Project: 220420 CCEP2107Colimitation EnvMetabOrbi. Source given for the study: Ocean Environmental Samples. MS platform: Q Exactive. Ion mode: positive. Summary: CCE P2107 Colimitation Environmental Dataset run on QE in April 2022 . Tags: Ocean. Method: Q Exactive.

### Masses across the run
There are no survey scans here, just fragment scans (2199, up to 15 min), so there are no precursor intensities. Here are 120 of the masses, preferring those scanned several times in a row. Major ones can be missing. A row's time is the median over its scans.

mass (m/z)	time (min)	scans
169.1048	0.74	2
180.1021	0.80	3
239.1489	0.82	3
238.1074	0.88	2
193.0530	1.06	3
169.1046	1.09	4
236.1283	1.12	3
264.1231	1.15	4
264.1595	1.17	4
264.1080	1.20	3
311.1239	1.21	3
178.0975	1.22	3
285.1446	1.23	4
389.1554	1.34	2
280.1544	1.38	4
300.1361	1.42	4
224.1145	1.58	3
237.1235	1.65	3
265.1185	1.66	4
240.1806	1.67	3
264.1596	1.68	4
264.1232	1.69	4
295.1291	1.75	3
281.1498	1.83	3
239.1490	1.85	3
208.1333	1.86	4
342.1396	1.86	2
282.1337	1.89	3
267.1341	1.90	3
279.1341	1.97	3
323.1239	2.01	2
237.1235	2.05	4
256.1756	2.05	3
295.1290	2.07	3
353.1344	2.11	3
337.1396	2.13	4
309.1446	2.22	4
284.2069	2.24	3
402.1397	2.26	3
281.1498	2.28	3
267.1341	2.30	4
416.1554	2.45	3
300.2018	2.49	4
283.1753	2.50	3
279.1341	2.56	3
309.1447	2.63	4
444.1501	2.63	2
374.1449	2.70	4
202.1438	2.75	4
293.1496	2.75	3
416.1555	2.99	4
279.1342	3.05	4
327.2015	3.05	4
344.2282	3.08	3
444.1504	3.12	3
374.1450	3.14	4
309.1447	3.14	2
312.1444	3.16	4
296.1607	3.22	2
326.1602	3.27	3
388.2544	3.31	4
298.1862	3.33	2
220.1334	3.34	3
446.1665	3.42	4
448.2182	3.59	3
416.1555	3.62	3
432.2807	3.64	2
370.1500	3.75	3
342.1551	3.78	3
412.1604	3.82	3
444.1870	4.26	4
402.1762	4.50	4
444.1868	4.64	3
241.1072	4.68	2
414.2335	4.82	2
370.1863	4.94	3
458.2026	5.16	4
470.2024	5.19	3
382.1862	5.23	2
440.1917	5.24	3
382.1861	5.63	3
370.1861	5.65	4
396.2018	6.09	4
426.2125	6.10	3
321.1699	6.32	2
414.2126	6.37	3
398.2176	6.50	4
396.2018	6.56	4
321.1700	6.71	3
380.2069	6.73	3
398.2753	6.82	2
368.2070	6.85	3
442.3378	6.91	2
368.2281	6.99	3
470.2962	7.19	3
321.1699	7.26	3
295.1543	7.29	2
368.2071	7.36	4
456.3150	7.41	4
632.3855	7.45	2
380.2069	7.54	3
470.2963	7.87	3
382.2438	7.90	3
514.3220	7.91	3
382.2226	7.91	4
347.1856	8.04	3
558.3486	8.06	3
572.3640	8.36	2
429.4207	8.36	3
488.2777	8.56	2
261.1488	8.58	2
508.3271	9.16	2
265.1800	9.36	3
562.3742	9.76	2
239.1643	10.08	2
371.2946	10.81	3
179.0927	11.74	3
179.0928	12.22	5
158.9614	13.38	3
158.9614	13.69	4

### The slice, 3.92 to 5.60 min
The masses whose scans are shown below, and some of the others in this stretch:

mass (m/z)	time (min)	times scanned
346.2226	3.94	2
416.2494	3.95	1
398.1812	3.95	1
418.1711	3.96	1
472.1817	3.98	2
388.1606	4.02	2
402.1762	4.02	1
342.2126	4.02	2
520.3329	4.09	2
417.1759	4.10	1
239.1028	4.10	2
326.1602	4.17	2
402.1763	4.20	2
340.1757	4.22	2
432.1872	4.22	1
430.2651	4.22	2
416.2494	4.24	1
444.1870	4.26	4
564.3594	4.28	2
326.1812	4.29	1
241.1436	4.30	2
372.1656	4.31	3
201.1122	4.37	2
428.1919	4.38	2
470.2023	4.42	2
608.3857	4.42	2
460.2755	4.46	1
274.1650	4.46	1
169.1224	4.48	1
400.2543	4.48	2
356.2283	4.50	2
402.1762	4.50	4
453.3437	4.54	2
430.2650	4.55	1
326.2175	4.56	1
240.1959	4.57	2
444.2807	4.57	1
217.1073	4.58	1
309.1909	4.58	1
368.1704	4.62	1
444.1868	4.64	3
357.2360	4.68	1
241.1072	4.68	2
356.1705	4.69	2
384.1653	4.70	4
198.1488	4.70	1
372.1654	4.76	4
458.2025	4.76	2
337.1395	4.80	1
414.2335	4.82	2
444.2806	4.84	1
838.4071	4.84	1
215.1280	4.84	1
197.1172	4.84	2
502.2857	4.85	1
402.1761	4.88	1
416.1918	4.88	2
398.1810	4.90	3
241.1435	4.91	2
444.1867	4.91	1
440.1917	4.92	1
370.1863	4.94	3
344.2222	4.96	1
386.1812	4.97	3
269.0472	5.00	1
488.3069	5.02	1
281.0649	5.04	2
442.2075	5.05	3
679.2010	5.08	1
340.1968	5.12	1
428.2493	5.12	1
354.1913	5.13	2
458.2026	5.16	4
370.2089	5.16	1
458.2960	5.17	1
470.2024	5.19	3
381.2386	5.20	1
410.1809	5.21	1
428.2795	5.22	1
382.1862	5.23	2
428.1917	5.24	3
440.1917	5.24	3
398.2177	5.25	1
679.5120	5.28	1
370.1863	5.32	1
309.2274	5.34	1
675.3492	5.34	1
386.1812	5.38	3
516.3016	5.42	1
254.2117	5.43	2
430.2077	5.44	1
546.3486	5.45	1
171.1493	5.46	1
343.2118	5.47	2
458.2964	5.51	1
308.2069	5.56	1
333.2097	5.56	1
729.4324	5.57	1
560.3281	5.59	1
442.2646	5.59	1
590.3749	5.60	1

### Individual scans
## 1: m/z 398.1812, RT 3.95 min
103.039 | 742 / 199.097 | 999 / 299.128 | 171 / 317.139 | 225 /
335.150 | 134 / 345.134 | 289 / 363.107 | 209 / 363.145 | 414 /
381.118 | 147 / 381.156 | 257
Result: Ion C19H28NO8+, likely [M+NH4]+ of C19H24O8; structure open.
Peaks:
  103.039 C4H7O3+
  199.097 C10H15O4+
  299.128 C18H19O4+
  317.139 C18H21O5+
  335.150 C18H23O6+ (loss of CH5NO2)
  345.134 C19H21O6+ (loss of 2 H2O + NH3)
  363.145 C19H23O7+ (loss of H2O + NH3)

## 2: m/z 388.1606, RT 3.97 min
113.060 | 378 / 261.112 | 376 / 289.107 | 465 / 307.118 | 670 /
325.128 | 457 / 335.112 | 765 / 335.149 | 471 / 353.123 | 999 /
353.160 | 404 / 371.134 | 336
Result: Ion C17H26NO9+, likely [M+NH4]+ of C17H22O9; structure open. Class: Prenol lipids.
Peaks:
  113.060 C6H9O2+
  261.112 C15H17O4+
  289.107 C16H17O5+
  307.118 C16H19O6+
  325.128 C16H21O7+ (loss of CH5NO2)
  335.112 C17H19O7+ (loss of 2 H2O + NH3)
  353.123 C17H21O8+ (loss of H2O + NH3)
  371.134 C17H23O9+ (loss of NH3)

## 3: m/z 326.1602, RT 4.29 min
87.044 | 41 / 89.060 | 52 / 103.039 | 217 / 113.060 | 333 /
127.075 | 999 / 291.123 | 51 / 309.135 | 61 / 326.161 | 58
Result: The ion is C16H24NO6+.
Peaks:
  87.044 C4H7O2+
  89.060 C4H9O2+
  103.039 C4H7O3+
  113.060 C6H9O2+
  127.075 C7H11O2+
  291.123 C16H19O5+ (loss of H2O + NH3)
  309.135 C16H21O6+ (loss of NH3)
  326.161 precursor

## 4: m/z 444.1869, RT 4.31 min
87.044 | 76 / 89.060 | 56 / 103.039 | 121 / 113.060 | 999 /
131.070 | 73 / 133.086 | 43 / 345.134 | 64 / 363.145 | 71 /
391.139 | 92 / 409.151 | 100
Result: Ion C20H30NO10+, likely [M+NH4]+ of C20H26O10; structure open.
Peaks:
  87.044 C4H7O2+
  89.060 C4H9O2+
  103.039 C4H7O3+
  113.060 C6H9O2+
  131.070 C6H11O3+
  133.086 C6H13O3+
  345.134 C19H21O6+
  363.145 C19H23O7+
  391.139 C20H23O8+ (loss of 2 H2O + NH3)
  409.151 C20H25O9+ (loss of H2O + NH3)

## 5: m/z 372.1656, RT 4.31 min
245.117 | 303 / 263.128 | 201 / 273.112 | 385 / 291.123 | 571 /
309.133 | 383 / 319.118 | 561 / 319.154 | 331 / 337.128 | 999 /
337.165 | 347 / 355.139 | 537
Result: Ion C17H26NO8+, likely [M+NH4]+ of C17H22O8; structure open.
Peaks:
  245.117 C15H17O3+
  263.128 C15H19O4+
  273.112 C16H17O4+
  291.123 C16H19O5+
  309.133 C16H21O6+ (loss of CH5NO2)
  319.118 C17H19O6+ (loss of 2 H2O + NH3)
  337.128 C17H21O7+ (loss of H2O + NH3)
  355.139 C17H23O8+ (loss of NH3)

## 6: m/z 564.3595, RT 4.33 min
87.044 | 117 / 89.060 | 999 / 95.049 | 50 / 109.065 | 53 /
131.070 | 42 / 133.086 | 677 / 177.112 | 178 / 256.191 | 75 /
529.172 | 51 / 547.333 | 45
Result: dodecaethylene glycol, OCCOCCOCCOCCOCCOCCOCCOCCOCCOCCOCCOCCO; C24H50O13, [M+NH4]+. No standard was run. Class: Organooxygen compounds.
Peaks:
  87.044 C4H7O2+
  89.060 C4H9O2+ (piece *CCOCCO)
  95.049 C6H7O+
  109.065 C7H9O+
  131.070 C6H11O3+
  133.086 C6H13O3+ (piece *CCOCCOCCO)
  177.112 C8H17O4+ (piece *CCOCCOCCOCCO)
  256.191 C14H26NO3+
  547.333 C24H51O13+ (loss of NH3)
Structure candidates for C24H50O13 [M+NH4]+, most likely first:
  dodecaethylene glycol, OCCOCCOCCOCCOCCOCCOCCOCCOCCOCCOCCOCCO (92%)
  not listed (8%)

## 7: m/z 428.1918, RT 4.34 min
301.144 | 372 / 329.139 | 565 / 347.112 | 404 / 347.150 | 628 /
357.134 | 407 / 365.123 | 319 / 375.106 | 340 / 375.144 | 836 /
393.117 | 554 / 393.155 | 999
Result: Ion C20H30NO9+, likely [M+NH4]+ of C20H26O9; structure open.
Peaks:
  301.144 C18H21O4+
  329.139 C19H21O5+
  347.112 C18H19O7+
  347.150 C19H23O6+
  357.134 C20H21O6+
  365.123 C18H21O8+
  375.144 C20H23O7+ (loss of 2 H2O + NH3)
  393.155 C20H25O8+ (loss of H2O + NH3)

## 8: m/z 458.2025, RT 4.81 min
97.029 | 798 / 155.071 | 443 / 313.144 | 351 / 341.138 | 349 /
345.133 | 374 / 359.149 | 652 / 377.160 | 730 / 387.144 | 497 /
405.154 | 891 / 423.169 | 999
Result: The ion is C21H32NO10+.
Peaks:
  97.029 C5H5O2+
  155.071 C8H11O3+
  313.144 C19H21O4+
  341.138 C20H21O5+
  345.133 C19H21O6+
  359.149 C20H23O6+
  377.160 C20H25O7+
  387.144 C21H23O7+
  405.154 C21H25O8+ (loss of 2 H2O + NH3)

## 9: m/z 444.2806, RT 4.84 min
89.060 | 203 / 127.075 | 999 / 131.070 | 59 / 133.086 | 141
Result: Ion C19H42NO10+, likely [M+NH4]+ of C19H38O10; structure open.
Peaks:
  89.060 C4H9O2+
  127.075 C7H11O2+
  131.070 C6H11O3+
  133.086 C6H13O3+

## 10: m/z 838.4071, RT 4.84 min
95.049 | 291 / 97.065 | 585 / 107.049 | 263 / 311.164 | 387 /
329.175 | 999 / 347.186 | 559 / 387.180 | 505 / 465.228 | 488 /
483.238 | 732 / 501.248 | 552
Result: Low-mass fragments fit 107.049 C7H7O+, 97.065 C6H9O+, 95.049 C6H7O+.

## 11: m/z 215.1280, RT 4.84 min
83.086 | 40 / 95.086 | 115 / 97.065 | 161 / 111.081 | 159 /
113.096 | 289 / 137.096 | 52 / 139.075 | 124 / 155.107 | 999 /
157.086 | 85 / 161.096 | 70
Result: Tentatively 8,10-dioxoundecanoic acid, CC(=O)CC(=O)CCCCCCC(=O)O (C11H18O4, [M+H]+). Class: Keto acids and derivatives.
Peaks:
  83.086 C6H11+
  95.086 C7H11+
  97.065 C6H9O+
  111.081 C7H11O+
  113.096 C7H13O+
  137.096 C9H13O+ (loss of C2H6O3)
  139.075 C8H11O2+ (loss of C3H8O2)
  155.107 C9H15O2+ (loss of C2H4O2)
  157.086 C8H13O3+ (loss of C3H6O)
  161.096 C11H13O+ (loss of 3 H2O)
Structure candidates for C11H18O4 [M+H]+, most likely first:
  8,10-dioxoundecanoic acid, CC(=O)CC(=O)CCCCCCC(=O)O (60%)
  6,8-dioxononyl acetate, CC(=O)CC(=O)CCCCCOC(C)=O (3%)
  not listed (37%)

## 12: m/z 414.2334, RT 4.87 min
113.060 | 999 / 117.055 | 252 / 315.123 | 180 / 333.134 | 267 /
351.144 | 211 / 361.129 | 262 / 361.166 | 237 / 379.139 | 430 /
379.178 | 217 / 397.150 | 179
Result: Ion formula probably C17H36NO10+. Much of the strong signal is not assigned to this ion.

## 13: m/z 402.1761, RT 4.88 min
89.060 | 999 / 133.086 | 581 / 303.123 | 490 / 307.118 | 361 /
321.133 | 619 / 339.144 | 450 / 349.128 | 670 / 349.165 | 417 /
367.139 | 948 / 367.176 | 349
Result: Ion C18H28NO9+, likely [M+NH4]+ of C18H24O9; structure open.
Peaks:
  89.060 C4H9O2+
  133.086 C6H13O3+
  303.123 C17H19O5+
  307.118 C16H19O6+
  321.133 C17H21O6+
  339.144 C17H23O7+ (loss of CH5NO2)
  349.128 C18H21O7+ (loss of 2 H2O + NH3)
  367.139 C18H23O8+ (loss of H2O + NH3)

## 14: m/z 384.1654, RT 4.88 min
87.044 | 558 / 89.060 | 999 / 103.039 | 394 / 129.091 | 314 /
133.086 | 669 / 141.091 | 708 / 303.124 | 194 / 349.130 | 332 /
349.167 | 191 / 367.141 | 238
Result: Ion C18H26NO8+, likely [M+NH4]+ of C18H22O8; structure open.
Peaks:
  87.044 C4H7O2+
  89.060 C4H9O2+
  103.039 C4H7O3+
  129.091 C7H13O2+
  133.086 C6H13O3+
  141.091 C8H13O2+

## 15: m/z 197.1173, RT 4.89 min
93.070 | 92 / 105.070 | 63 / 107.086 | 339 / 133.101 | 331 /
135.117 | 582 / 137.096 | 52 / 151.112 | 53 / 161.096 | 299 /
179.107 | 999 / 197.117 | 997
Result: [M+H]+, C11H16O3, CC1(C)CC(O)CC2(C)OC(=O)C=C12, Loliolide [level 2] A positional isomer or stereoisomer could give the same spectrum. Class: Organoheterocyclic compounds > Benzofurans.
Peaks:
  93.070 C7H9+
  105.070 C8H9+ (loss of C3H8O3)
  107.086 C8H11+ (loss of C3H6O3)
  133.101 C10H13+ (loss of CH2O2 + H2O)
  135.117 C10H15+ (loss of CH2O3)
  137.096 C9H13O+ (loss of C2H4O2)
  151.112 C10H15O+ (loss of CH2O2)
  161.096 C11H13O+ (loss of 2 H2O)
  179.107 C11H15O2+ (loss of H2O)
  197.117 precursor

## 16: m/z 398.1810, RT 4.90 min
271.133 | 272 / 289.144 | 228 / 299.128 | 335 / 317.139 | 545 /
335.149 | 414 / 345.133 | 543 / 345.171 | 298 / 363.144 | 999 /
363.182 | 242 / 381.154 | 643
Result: Ion C19H28NO8+, likely [M+NH4]+ of C19H24O8; structure open.
Peaks:
  271.133 C17H19O3+
  289.144 C17H21O4+
  299.128 C18H19O4+
  317.139 C18H21O5+
  335.149 C18H23O6+ (loss of CH5NO2)
  345.133 C19H21O6+ (loss of 2 H2O + NH3)
  363.144 C19H23O7+ (loss of H2O + NH3)
  381.154 C19H25O8+ (loss of NH3)

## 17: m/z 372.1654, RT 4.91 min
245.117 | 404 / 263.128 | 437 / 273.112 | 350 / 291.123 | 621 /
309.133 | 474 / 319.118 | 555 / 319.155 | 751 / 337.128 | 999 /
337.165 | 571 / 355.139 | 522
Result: Ion C17H26NO8+, likely [M+NH4]+ of C17H22O8; structure open.
Peaks:
  245.117 C15H17O3+
  263.128 C15H19O4+
  273.112 C16H17O4+
  291.123 C16H19O5+
  309.133 C16H21O6+ (loss of CH5NO2)
  319.118 C17H19O6+ (loss of 2 H2O + NH3)
  337.128 C17H21O7+ (loss of H2O + NH3)
  355.139 C17H23O8+ (loss of NH3)

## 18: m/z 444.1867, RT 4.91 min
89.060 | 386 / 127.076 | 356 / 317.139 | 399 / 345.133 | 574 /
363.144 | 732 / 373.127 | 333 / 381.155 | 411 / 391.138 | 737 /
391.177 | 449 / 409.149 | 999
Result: Ion C20H30NO10+, likely [M+NH4]+ of C20H26O10; structure open.
Peaks:
  89.060 C4H9O2+
  127.076 C7H11O2+
  317.139 C18H21O5+
  345.133 C19H21O6+
  363.144 C19H23O7+
  381.155 C19H25O8+ (loss of CH5NO2)
  391.138 C20H23O8+ (loss of 2 H2O + NH3)
  409.149 C20H25O9+ (loss of H2O + NH3)

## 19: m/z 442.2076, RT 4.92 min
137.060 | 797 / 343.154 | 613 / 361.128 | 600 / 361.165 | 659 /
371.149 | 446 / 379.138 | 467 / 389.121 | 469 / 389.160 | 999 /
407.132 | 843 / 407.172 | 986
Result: Ion C21H32NO9+, likely [M+NH4]+ of C21H28O9; structure open.
Peaks:
  137.060 C8H9O2+
  343.154 C20H23O5+
  361.128 C19H21O7+
  361.165 C20H25O6+
  371.149 C21H23O6+
  379.138 C19H23O8+
  389.160 C21H25O7+ (loss of 2 H2O + NH3)

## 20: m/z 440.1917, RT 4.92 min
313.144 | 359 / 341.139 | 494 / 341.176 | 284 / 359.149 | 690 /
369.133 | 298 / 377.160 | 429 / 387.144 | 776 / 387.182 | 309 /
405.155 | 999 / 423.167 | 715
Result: Ion C21H30NO9+, likely [M+NH4]+ of C21H26O9; structure open.
Peaks:
  313.144 C19H21O4+
  341.139 C20H21O5+
  359.149 C20H23O6+
  369.133 C21H21O6+
  377.160 C20H25O7+ (loss of CH5NO2)
  387.144 C21H23O7+ (loss of 2 H2O + NH3)
  405.155 C21H25O8+ (loss of H2O + NH3)

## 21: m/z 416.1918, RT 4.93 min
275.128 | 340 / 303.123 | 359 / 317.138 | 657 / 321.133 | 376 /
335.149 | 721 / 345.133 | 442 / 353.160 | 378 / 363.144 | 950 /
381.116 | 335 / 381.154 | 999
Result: Ion C19H30NO9+, likely [M+NH4]+ of C19H26O9; structure open.
Peaks:
  275.128 C16H19O4+
  303.123 C17H19O5+
  317.138 C18H21O5+
  321.133 C17H21O6+
  335.149 C18H23O6+
  345.133 C19H21O6+
  353.160 C18H25O7+ (loss of CH5NO2)
  363.144 C19H23O7+ (loss of 2 H2O + NH3)
  381.154 C19H25O8+ (loss of H2O + NH3)

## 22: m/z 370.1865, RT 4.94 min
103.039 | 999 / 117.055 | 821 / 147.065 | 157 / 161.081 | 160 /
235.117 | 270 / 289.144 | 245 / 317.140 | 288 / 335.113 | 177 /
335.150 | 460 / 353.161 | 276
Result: Ion C18H28NO7+, likely [M+NH4]+ of C18H24O7; structure open.
Peaks:
  103.039 C4H7O3+
  117.055 C5H9O3+
  147.065 C6H11O4+
  161.081 C7H13O4+
  235.117 C10H19O6+
  289.144 C17H21O4+
  317.140 C18H21O5+ (loss of 2 H2O + NH3)
  335.150 C18H23O6+ (loss of H2O + NH3)

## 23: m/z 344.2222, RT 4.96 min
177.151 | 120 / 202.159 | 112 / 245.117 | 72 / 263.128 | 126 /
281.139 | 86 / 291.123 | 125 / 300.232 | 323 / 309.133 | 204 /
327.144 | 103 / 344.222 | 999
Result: The ion is C21H30NO3+.

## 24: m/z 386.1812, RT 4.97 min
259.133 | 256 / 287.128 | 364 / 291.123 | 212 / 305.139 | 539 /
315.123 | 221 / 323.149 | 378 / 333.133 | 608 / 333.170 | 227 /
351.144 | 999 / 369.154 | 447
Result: Ion C18H28NO8+, likely [M+NH4]+ of C18H24O8; structure open.
Peaks:
  259.133 C16H19O3+
  287.128 C17H19O4+
  291.123 C16H19O5+
  305.139 C17H21O5+
  315.123 C18H19O5+
  323.149 C17H23O6+ (loss of CH5NO2)
  333.133 C18H21O6+ (loss of 2 H2O + NH3)
  351.144 C18H23O7+ (loss of H2O + NH3)
  369.154 C18H25O8+ (loss of NH3)

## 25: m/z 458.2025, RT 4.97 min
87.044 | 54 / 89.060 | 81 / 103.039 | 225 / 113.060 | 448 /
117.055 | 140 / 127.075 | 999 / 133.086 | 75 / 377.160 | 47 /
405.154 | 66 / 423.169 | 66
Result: Ion C21H32NO10+, likely [M+NH4]+ of C21H28O10; structure open.
Peaks:
  87.044 C4H7O2+
  89.060 C4H9O2+
  103.039 C4H7O3+
  113.060 C6H9O2+
  117.055 C5H9O3+
  127.075 C7H11O2+
  133.086 C6H13O3+
  377.160 C20H25O7+
  405.154 C21H25O8+ (loss of 2 H2O + NH3)

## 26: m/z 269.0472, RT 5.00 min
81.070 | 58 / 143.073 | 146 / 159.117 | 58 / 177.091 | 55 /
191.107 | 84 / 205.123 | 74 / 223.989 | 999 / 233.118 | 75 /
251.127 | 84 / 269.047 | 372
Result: Losses from the precursor: C2H7N to 223.989. Low-mass fragments fit 81.070 C6H9+.

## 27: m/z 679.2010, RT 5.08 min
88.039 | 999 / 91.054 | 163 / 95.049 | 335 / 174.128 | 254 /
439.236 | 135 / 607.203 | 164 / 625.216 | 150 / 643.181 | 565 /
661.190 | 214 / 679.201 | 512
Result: Losses from the precursor: H2O to 661.190, 2 H2O to 643.181. Low-mass fragments fit 174.128 C12H16N+, 95.049 C6H7O+, 91.054 C7H7+, 88.039 C3H6NO2+. Commonly read as 91.054 (benzyl or tropylium), though other structures fit.

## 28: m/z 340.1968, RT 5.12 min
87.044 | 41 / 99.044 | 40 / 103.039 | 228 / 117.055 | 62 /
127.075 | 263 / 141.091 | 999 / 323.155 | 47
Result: Ion C14H30NO8+, likely [M+NH4]+ of C14H26O8; structure open.
Peaks:
  87.044 C4H7O2+
  99.044 C5H7O2+
  103.039 C4H7O3+
  117.055 C5H9O3+
  127.075 C7H11O2+
  141.091 C8H13O2+

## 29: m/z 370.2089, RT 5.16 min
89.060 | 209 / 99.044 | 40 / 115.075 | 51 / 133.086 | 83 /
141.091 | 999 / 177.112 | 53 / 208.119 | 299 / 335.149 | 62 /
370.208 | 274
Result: Low-mass fragments fit 141.091 C8H13O2+, 133.086 C6H13O3+, 115.075 C6H11O2+, 89.060 C4H9O2+. Commonly read as 89.060 (polyethylene glycol unit), though other structures fit.

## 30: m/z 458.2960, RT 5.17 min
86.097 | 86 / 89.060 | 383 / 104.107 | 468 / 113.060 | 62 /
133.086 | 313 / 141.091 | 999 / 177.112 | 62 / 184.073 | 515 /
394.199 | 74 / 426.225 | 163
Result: Low-mass fragments fit 141.091 C8H13O2+, 133.086 C6H13O3+, 113.060 C6H9O2+, 104.107 C5H14NO+, 89.060 C4H9O2+, 86.097 C5H12N+. Commonly read as 133.086 (polyethylene glycol unit), 104.107 (choline), 89.060 (polyethylene glycol unit), though other structures fit.

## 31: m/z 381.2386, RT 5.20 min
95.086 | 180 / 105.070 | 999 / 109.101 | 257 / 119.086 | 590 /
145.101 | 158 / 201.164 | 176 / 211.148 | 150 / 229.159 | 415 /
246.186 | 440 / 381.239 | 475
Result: Ranked ion formulas (unconfirmed): C20H33N2O5+ 0.74. Assuming C20H33N2O5+: assigned ions: 246.186 C16H24NO+, 229.159 C16H21O+, 201.164 C15H21+, 145.101 C11H13+, 119.086 C9H11+, 109.101 C8H13+, 105.070 C8H9+, 95.086 C7H11+.

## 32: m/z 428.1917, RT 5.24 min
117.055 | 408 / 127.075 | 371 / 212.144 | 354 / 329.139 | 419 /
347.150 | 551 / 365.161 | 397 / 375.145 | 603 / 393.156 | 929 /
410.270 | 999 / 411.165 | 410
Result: The ion is C20H30NO9+.
Peaks:
  117.055 C5H9O3+
  127.075 C7H11O2+
  212.144 C15H18N+
  329.139 C19H21O5+
  375.145 C20H23O7+ (loss of 2 H2O + NH3)
  393.156 C20H25O8+ (loss of H2O + NH3)
  411.165 C20H27O9+ (loss of NH3)

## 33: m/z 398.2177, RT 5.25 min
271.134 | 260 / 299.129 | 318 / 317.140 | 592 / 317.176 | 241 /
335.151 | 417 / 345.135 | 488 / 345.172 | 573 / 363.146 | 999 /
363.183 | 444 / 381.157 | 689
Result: Ion formula probably C20H32NO7+. This scan alone may not settle the call.

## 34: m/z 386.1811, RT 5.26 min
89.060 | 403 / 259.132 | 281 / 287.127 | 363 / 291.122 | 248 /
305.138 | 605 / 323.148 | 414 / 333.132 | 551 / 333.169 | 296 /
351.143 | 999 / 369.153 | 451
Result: Ion C18H28NO8+, likely [M+NH4]+ of C18H24O8; structure open.
Peaks:
  89.060 C4H9O2+
  259.132 C16H19O3+
  287.127 C17H19O4+
  305.138 C17H21O5+
  323.148 C17H23O6+ (loss of CH5NO2)

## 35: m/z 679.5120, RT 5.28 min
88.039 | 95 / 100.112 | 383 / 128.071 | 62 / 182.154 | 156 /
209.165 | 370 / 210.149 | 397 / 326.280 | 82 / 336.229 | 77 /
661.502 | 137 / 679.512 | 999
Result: Tentatively O=C1CCCCC(=O)NCCCCCCNC(=O)CCCCC(=O)NCCCCCCNC(=O)CCCCC(=O)NCCCCCCN1 or a related isomer (C36H66N6O6, [M+H]+). Class: Lactams.
Peaks:
  88.039 C3H6NO2+
  100.112 C6H14N+
  128.071 C6H10NO2+
  182.154 C11H20NO+
  209.165 C12H21N2O+
  210.149 C12H20NO2+
  326.280 C18H36N3O2+
  336.229 C18H30N3O3+
  661.502 C36H65N6O5+ (loss of H2O)
  679.512 precursor
Structure candidates for C36H66N6O6 [M+H]+, most likely first:
  O=C1CCCCC(=O)NCCCCCCNC(=O)CCCCC(=O)NCCCCCCNC(=O)CCCCC(=O)NCCCCCCN1 (35%)
  not listed (65%)

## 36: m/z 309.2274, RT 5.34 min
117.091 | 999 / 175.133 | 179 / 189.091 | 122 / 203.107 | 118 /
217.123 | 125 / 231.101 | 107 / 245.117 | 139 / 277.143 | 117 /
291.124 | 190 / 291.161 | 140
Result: Ion formula probably C15H33O6+. Much of the strong signal is not assigned to this ion.

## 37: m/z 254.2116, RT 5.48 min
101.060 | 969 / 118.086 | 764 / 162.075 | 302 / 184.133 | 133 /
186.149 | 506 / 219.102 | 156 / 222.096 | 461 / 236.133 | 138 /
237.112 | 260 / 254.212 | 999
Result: Ion formula probably C15H28NO2+. This spectrum alone may not be enough to confirm it.
Peaks:
  101.060 C5H9O2+
  184.133 C10H18NO2+ (loss of C5H10)
  186.149 C10H20NO2+ (loss of C5H8)
  254.212 precursor

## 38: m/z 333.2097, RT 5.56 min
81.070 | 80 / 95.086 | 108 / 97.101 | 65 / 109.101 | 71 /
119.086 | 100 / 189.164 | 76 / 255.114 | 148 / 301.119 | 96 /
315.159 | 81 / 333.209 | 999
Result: Low-mass fragments fit 119.086 C9H11+, 109.101 C8H13+, 97.101 C7H13+, 95.086 C7H11+, 81.070 C6H9+.

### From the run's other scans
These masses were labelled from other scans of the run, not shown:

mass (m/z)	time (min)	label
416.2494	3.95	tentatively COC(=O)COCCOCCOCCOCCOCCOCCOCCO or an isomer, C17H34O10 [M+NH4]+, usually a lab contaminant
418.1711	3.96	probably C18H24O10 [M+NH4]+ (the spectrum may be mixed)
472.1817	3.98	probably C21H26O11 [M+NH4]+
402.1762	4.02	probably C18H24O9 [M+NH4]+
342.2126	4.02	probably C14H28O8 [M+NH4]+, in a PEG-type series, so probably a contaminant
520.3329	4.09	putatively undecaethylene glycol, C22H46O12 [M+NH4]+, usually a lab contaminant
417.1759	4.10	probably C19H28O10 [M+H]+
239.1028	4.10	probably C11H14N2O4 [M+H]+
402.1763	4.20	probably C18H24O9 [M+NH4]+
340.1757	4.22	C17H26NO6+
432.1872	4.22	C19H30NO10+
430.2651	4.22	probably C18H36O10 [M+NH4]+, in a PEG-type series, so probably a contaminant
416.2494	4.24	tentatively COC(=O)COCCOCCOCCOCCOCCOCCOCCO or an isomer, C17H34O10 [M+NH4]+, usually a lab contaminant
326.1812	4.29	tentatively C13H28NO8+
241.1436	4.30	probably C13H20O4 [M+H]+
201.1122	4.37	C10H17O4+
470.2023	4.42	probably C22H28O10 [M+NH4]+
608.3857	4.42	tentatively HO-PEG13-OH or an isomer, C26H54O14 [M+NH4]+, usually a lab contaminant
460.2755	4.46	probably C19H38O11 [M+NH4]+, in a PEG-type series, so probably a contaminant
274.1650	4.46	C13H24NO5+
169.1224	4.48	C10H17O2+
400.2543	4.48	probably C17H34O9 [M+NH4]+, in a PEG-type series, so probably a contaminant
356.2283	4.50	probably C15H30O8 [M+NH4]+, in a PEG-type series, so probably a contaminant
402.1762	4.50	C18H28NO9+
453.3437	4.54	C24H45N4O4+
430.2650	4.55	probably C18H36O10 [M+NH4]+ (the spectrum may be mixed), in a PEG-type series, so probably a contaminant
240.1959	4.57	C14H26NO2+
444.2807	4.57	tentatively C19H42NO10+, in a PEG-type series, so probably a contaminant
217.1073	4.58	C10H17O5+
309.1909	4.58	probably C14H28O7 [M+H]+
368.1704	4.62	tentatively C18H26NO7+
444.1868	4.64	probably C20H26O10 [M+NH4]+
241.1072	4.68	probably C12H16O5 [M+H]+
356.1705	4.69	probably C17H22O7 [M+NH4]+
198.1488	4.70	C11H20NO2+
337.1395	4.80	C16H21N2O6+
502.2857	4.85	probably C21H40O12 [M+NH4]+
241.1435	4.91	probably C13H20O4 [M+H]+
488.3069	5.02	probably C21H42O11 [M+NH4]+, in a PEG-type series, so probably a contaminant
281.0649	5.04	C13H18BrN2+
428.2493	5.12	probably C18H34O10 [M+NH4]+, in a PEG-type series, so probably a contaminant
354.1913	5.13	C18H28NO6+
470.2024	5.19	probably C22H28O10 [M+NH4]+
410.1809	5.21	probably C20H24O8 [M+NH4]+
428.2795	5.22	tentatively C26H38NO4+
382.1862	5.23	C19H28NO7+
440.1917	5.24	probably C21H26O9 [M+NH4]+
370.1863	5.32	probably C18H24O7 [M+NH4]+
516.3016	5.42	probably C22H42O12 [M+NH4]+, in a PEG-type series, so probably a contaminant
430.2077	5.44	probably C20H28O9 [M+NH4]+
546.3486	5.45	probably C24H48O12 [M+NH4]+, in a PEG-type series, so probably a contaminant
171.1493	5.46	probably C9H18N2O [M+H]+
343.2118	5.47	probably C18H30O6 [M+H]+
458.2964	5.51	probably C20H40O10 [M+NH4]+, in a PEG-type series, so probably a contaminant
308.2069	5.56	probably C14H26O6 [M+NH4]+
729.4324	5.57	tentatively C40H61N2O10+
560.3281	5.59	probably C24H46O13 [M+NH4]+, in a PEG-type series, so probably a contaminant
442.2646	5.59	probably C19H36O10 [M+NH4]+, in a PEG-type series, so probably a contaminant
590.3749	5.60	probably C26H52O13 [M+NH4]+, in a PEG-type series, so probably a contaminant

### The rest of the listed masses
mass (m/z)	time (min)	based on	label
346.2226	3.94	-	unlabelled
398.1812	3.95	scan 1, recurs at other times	probably C19H24O8 [M+NH4]+ (perhaps background, or a peak's tail)
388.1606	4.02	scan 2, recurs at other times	probably C17H22O9 [M+NH4]+ (perhaps background, or a peak's tail)
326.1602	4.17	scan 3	C16H24NO6+
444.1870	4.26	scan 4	probably C20H26O10 [M+NH4]+
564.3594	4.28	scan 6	dodecaethylene glycol, C24H50O13 [M+NH4]+, usually a lab contaminant
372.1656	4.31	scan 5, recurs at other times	probably C17H22O8 [M+NH4]+ (perhaps background, or a peak's tail)
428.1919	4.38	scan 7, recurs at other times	probably C20H26O9 [M+NH4]+ (perhaps background, or a peak's tail)
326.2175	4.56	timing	probably [M+NH4]+ of the molecule that gives 309.1909 (C14H28O7)
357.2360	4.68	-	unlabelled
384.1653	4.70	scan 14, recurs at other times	probably C18H22O8 [M+NH4]+ (perhaps background, or a peak's tail)
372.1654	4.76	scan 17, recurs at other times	probably C17H22O8 [M+NH4]+ (perhaps background, or a peak's tail)
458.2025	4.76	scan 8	C21H32NO10+
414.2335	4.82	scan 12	tentatively C17H36NO10+ (the spectrum may be mixed)
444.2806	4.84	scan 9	probably C19H38O10 [M+NH4]+, in a PEG-type series, so probably a contaminant
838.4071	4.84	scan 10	unlabelled
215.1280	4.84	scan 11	tentatively 8,10-dioxoundecanoic acid, C11H18O4 [M+H]+
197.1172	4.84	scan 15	putatively Loliolide, C11H16O3 [M+H]+
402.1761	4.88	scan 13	probably C18H24O9 [M+NH4]+
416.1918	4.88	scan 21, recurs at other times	probably C19H26O9 [M+NH4]+ (perhaps background, or a peak's tail)
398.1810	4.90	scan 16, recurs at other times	probably C19H24O8 [M+NH4]+ (perhaps background, or a peak's tail)
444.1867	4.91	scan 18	probably C20H26O10 [M+NH4]+
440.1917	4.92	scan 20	probably C21H26O9 [M+NH4]+
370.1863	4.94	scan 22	probably C18H24O7 [M+NH4]+
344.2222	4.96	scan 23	probably C21H30NO3+
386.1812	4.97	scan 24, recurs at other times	probably C18H24O8 [M+NH4]+ (perhaps background, or a peak's tail)
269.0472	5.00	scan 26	unlabelled
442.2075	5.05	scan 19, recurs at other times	probably C21H28O9 [M+NH4]+ (perhaps background, or a peak's tail)
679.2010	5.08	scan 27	unlabelled
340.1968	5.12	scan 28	probably C14H26O8 [M+NH4]+, in a PEG-type series, so probably a contaminant
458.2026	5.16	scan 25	probably C21H28O10 [M+NH4]+
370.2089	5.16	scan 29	unlabelled
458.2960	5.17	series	likely a PEG-type polymer or detergent, one of a series with steps of C2H4O
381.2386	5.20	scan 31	unlabelled
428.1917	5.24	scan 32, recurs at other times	C20H30NO9+ (perhaps background, or a peak's tail)
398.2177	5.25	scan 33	tentatively C20H32NO7+
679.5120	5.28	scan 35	tentatively O=C1CCCCC(=O)NCCCCCCNC(=O)CCCCC(=O)NCCCCCCNC(=O)CCCCC(=O)NCCCCCCN1 or an isomer, C36H66N6O6 [M+H]+, usually a lab contaminant
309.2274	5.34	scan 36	tentatively C15H33O6+ (the spectrum may be mixed)
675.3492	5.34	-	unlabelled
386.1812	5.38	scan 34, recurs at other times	probably C18H24O8 [M+NH4]+ (perhaps background, or a peak's tail)
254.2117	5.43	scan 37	tentatively C15H28NO2+
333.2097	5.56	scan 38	unlabelled

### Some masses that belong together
- At 4.58 min, 2 masses probably come from one molecule, C14H28O7: 309.1909 [M+H]+ and 326.2175 [M+NH4]+.